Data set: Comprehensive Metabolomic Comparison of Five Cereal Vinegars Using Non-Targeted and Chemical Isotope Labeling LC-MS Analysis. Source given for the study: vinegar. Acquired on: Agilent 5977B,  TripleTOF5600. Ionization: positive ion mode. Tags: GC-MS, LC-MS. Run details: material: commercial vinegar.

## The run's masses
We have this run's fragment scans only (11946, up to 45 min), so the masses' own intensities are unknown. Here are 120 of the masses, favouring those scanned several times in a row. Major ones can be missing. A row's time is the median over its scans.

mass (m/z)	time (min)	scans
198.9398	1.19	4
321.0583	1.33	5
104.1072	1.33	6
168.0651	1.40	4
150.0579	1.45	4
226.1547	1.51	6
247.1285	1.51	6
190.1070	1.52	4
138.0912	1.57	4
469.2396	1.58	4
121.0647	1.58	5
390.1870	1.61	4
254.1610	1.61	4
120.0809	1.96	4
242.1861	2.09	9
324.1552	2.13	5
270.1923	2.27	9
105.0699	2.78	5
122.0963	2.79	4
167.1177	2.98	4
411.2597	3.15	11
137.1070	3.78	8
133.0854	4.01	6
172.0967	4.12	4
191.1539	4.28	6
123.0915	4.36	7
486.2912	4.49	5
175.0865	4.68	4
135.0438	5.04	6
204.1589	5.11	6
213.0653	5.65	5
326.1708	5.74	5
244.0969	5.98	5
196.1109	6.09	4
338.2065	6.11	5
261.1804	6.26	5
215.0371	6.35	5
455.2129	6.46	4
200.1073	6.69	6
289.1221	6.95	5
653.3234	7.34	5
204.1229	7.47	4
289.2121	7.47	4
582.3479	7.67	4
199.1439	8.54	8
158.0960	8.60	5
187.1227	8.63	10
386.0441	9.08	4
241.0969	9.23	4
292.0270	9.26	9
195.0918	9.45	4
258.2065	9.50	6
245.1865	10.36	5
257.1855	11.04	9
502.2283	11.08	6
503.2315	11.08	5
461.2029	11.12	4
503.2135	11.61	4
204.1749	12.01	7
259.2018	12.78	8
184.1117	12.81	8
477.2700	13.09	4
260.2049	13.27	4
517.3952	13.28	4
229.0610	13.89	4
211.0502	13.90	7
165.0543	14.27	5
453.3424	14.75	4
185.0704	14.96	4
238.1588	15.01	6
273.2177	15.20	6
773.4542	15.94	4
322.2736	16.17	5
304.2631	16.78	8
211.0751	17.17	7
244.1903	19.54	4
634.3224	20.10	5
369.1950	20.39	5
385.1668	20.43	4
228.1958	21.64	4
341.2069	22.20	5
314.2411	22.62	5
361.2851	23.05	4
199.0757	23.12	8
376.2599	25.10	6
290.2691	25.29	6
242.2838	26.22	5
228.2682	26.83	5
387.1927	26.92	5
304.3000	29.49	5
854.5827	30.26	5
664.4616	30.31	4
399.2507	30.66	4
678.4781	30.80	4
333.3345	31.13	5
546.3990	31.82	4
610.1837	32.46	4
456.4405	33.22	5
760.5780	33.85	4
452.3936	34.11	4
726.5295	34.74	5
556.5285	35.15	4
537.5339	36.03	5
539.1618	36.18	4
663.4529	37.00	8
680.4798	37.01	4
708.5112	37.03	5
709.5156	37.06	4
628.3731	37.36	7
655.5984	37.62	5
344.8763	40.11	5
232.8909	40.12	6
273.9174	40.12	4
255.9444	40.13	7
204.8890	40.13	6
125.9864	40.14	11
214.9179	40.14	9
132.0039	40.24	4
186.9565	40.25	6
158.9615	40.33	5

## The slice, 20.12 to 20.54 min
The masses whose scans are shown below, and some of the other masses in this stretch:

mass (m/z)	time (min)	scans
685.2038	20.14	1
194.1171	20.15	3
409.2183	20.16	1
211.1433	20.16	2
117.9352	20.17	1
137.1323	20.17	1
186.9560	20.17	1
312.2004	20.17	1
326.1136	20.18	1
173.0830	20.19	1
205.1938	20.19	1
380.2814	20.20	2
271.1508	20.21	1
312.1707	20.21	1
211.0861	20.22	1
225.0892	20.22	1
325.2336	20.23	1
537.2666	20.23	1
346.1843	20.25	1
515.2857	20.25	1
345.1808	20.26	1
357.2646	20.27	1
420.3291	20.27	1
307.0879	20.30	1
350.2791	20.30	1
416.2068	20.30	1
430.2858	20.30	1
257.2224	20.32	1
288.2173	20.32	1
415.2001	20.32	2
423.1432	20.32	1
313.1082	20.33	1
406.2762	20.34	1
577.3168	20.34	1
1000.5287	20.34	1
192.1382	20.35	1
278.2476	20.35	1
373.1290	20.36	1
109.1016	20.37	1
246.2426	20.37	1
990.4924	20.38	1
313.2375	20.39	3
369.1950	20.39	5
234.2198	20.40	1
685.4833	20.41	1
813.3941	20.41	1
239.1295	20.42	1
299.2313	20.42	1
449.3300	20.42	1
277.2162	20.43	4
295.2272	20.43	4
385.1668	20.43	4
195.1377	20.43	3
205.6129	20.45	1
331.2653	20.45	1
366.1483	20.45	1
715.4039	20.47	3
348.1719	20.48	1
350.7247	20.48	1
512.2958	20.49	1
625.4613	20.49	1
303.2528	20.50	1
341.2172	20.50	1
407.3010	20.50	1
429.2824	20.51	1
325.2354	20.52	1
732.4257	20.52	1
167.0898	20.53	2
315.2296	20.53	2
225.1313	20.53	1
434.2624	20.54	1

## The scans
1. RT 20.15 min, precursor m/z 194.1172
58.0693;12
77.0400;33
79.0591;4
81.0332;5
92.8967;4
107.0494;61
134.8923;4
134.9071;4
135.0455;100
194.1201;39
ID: Ion formula C11H16NO2+; adduct and structure open.
Peak assignments: 81.0332 = C5H5O+ (C6H11NO lost) | 107.0494 = C7H7O+ (C4H9NO lost) | 135.0455 = C8H7O2+ (C3H9N lost) | 194.1201 = C11H16NO2+ precursor

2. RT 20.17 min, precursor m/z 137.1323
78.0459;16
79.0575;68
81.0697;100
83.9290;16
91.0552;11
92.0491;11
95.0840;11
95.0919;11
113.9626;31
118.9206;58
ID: Ion formula C10H17+; adduct and structure open.

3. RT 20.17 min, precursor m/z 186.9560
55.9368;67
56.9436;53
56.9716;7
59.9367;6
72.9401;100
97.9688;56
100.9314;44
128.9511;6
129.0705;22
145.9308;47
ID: Likely inorganic or metal-containing ion.

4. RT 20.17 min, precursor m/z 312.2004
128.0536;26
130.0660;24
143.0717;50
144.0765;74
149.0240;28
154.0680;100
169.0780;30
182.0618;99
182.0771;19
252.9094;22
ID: Low-mass fragments fit 144.0765 C5H10N3O2+.

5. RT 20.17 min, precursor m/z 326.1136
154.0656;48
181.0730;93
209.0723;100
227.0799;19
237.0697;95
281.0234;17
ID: Ion C17H16N3O4+, likely [M+H]+ of C17H15N3O4; structure open.
Chance of each structure for C17H15N3O4 [M+H]+: COC(=O)CNC(=O)c1cc(-c2ccco2)nn1-c1ccccc1: 0.08 | N#CC(=CNc1cccc2c(O)cccc12)C(=O)NCCC(=O)O: 0.06 | COC(=O)c1cc(-c2ccccc2)c2c(=O)n(C)c(=O)n(C)c2n1: 0.05 | none of these: 0.81
Peak assignments: 154.0656 = C11H8N+ (C6H8N2O4 lost) | 181.0730 = C9H11NO3+• | 209.0723 = C13H9N2O+ (C4H7NO3 lost)

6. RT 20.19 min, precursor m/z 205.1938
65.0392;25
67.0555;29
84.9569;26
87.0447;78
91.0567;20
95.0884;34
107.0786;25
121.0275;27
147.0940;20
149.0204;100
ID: Tentative composition C15H25+. This spectrum alone may not be enough to confirm it. Some main peaks are unassigned, so the spectrum may be mixed.

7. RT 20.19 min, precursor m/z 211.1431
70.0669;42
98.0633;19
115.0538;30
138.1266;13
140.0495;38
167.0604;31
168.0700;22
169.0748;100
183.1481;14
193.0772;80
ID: Tentative composition C11H19N2O2+. This scan alone may not settle the call. Some main peaks are unassigned, so the spectrum may be mixed.

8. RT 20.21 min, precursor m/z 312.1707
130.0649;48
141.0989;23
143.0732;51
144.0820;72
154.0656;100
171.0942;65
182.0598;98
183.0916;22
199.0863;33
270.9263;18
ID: Ranked ion formulas (unconfirmed): C18H22N3O2+ 0.84. If right, neutral C18H21N3O2, [M+H]+. Assuming C18H22N3O2+: assigned ions: 199.0863 C12H11N2O+, 183.0916 C12H11N2+, 182.0598 C12H8NO+, 154.0656 C11H8N+, 144.0820 C10H10N+, 130.0649 C9H8N+.

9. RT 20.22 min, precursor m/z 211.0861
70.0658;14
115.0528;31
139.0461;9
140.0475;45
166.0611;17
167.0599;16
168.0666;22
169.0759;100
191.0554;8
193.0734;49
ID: Mass differences fit C2H2O to 169.0759. Low-mass fragments fit 168.0666 C8H10NO3+, 70.0658 C4H8N+.

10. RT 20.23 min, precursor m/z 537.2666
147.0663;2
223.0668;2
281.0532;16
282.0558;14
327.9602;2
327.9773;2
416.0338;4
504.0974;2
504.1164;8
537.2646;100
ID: Likely siloxane background ion.

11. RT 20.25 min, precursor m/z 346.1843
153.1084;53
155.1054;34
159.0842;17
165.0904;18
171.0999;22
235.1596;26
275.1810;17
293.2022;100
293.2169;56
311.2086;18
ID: Unassigned.

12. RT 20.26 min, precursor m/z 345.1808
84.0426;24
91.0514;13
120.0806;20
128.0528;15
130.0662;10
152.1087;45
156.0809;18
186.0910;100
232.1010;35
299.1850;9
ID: Tentative composition C19H25N2O4+.
Peak assignments: 91.0514 = C2H7N2O2+ | 120.0806 = C8H10N+ | 130.0662 = C9H8N+ | 156.0809 = C11H10N+ (C8H15NO4 lost) | 186.0910 = C12H12NO+ (C7H13NO3 lost) | 232.1010 = C16H12N2+•

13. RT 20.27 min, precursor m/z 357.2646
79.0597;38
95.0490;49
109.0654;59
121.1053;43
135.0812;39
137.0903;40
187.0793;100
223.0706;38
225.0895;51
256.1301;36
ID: Tentative composition C20H37O5+. This scan alone may not settle the call. Some main peaks are unassigned, so the spectrum may be mixed.

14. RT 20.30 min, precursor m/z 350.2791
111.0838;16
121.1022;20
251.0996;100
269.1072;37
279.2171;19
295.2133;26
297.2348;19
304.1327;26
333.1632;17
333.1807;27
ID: Low-mass fragments fit 121.1022 C9H13+.

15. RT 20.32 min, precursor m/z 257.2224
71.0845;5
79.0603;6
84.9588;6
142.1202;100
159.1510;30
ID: Ion formula C14H29N2O2+; adduct and structure open. This scan alone may not settle the call. Some main peaks are unassigned, so the spectrum may be mixed.

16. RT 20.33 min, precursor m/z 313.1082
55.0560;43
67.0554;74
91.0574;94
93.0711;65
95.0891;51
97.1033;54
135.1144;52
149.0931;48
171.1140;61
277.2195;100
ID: Low-mass fragments fit 93.0711 C7H9+, 67.0554 C5H7+.

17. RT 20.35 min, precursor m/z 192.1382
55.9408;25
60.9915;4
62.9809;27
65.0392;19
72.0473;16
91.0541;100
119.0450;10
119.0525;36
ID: Ion formula C12H18NO+; adduct and structure open. Class: Benzene and substituted derivatives.
Peak assignments: 65.0392 = C5H5+ (C7H13NO lost) | 91.0541 = C7H7+ (C5H11NO lost)

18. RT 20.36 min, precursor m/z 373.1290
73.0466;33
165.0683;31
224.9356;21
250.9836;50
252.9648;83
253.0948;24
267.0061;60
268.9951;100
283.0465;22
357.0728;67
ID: Unknown.

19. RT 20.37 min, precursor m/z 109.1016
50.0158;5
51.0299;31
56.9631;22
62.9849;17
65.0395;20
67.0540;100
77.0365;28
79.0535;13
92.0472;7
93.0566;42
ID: Mass differences fit C3H6 to 67.0540. Low-mass fragments fit 67.0540 C5H7+, 65.0395 C5H5+.

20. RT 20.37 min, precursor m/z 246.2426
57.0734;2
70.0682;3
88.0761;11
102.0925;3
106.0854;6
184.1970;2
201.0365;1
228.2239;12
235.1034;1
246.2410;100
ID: Low-mass fragments fit 106.0854 C4H12NO2+, 102.0925 C5H12NO+, 88.0761 C4H10NO+.

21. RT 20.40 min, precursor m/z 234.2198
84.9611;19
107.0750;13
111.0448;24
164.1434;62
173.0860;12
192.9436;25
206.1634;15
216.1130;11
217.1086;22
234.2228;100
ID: Low-mass fragments fit 164.1434 C11H18N+.

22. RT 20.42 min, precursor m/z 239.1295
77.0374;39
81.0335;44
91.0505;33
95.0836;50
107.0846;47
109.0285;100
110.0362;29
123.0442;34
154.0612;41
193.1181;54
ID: Unknown.

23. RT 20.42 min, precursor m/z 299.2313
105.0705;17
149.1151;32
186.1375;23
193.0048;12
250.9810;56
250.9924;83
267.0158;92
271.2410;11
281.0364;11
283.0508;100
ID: Not annotated.

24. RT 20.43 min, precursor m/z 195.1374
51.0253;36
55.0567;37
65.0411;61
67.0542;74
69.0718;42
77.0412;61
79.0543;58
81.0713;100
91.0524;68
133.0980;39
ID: Ion formula C12H19O2+; adduct and structure open. This ion alone may not settle the call. Some main peaks are unassigned, so the spectrum may be mixed.

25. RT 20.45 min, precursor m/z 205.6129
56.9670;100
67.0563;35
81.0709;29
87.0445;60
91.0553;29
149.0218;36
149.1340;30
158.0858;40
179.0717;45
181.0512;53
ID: No confident match or formula.

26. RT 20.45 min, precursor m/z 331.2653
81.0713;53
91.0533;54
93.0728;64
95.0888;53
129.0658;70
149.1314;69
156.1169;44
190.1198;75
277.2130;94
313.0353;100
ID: Low-mass fragments fit 129.0658 C5H9N2O2+.

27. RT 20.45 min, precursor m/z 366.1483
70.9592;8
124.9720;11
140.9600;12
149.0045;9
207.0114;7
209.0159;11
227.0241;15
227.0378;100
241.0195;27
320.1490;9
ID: Ranked ion formulas (unconfirmed): C17H24N3O4S+ 0.09.

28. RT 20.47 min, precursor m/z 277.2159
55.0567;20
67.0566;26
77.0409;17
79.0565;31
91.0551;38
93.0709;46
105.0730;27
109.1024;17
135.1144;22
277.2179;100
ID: Ion formula C18H29O2+; adduct and structure open.

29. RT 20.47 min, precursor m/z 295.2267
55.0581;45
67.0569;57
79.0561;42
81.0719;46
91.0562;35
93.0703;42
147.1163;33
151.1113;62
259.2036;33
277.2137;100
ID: Ion formula C18H31O3+; adduct and structure open. This scan alone may not settle the call.

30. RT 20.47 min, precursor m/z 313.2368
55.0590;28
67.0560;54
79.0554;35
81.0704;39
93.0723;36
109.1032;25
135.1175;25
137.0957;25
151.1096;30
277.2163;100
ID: Ion formula C18H33O4+; adduct and structure open.
Peak assignments: 79.0554 = C6H7+ | 81.0704 = C6H9+ | 135.1175 = C10H15+ (C8H18O4 lost) | 137.0957 = C9H13O+ (C9H20O3 lost) | 277.2163 = C18H29O2+ (2 H2O lost)

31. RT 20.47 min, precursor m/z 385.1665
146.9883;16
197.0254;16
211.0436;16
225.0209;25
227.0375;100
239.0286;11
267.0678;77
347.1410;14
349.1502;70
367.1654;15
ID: Tentative composition C19H29O6S+.
Peak assignments: 211.0436 = C10H11O3S+ (C9H18O3 lost) | 225.0209 = C10H9O4S+ (C9H20O2 lost) | 227.0375 = C10H11O4S+ (C9H18O2 lost) | 267.0678 = C13H15O4S+ (C6H14O2 lost)

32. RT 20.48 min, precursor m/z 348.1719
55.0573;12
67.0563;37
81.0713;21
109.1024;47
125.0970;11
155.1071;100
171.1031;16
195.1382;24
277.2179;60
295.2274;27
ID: Low-mass fragments fit 125.0970 C8H13O+, 109.1024 C8H13+.

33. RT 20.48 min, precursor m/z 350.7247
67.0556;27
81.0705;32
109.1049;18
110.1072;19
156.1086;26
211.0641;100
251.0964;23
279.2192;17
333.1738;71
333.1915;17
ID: Low-mass fragments fit 81.0705 C6H9+.

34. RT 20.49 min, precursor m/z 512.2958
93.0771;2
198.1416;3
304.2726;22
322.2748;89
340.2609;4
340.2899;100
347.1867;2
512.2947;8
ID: Ranked ion formulas (unconfirmed): C25H42N3O8+ 0.13.

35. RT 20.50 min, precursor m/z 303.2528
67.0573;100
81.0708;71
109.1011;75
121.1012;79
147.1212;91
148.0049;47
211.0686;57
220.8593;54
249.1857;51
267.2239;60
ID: Tentative composition C17H35O4+. Some main peaks are unassigned, so the spectrum may be mixed.

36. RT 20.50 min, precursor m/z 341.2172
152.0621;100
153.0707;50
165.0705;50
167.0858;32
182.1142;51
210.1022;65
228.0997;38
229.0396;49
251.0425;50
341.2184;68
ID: No confident match or formula.

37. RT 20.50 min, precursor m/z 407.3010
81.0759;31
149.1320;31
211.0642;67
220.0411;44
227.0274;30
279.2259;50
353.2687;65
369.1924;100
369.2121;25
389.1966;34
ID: Ion formula C21H43O7+; adduct and structure open. This scan alone may not settle the call.

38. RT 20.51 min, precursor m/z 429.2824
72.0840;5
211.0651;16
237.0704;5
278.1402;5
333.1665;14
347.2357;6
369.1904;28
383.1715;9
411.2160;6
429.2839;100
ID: Ion formula C21H42NaO7+; adduct and structure open. This ion alone may not settle the call.

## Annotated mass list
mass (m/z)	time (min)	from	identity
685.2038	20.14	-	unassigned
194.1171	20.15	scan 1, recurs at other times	C11H16NO2+ (perhaps background, or a peak's tail)
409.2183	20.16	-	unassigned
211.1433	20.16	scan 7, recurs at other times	tentatively C11H19N2O2+ (the spectrum may be mixed) (perhaps background, or a peak's tail)
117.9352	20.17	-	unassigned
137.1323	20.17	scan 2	probably C10H17+
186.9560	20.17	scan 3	probably an inorganic or metal-containing ion
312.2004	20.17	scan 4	unassigned
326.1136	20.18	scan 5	probably C17H15N3O4 [M+H]+
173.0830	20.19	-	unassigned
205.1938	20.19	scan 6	tentatively C15H25+ (the spectrum may be mixed)
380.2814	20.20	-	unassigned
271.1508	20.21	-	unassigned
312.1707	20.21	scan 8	unassigned
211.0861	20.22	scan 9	unassigned
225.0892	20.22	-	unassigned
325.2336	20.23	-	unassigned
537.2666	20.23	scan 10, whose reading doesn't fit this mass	unassigned
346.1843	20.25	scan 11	unassigned
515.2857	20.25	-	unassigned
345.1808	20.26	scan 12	tentatively C19H25N2O4+
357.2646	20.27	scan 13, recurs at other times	tentatively C20H37O5+ (the spectrum may be mixed) (perhaps background, or a peak's tail)
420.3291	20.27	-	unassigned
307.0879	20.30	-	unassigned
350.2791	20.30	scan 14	unassigned
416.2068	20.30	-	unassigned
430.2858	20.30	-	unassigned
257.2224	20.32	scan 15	probably C14H29N2O2+ (the spectrum may be mixed)
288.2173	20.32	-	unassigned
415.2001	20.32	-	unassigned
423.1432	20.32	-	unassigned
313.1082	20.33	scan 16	unassigned
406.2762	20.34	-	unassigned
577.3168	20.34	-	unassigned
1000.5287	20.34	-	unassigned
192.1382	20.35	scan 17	C12H18NO+
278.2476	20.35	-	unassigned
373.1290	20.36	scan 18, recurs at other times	unassigned (perhaps background, or a peak's tail)
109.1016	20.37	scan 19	unassigned
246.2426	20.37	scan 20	unassigned
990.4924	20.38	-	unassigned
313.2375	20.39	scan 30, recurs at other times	C18H33O4+ (perhaps background, or a peak's tail)
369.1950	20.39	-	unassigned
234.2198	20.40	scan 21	unassigned
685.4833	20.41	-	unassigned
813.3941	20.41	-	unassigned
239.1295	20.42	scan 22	unassigned
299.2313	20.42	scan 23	unassigned
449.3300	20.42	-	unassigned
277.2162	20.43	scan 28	probably C18H29O2+
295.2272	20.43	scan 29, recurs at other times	probably C18H31O3+ (perhaps background, or a peak's tail)
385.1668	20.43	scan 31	tentatively C19H29O6S+
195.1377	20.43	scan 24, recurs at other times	probably C12H19O2+ (the spectrum may be mixed) (perhaps background, or a peak's tail)
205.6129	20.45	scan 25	unassigned
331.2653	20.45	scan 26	unassigned
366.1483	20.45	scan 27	unassigned
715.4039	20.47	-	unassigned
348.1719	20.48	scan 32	unassigned
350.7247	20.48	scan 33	unassigned
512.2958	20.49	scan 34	unassigned
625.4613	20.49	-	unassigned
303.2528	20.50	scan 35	tentatively C17H35O4+ (the spectrum may be mixed)
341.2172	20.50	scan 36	unassigned
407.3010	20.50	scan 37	probably C21H43O7+
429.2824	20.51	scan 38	probably C21H42NaO7+
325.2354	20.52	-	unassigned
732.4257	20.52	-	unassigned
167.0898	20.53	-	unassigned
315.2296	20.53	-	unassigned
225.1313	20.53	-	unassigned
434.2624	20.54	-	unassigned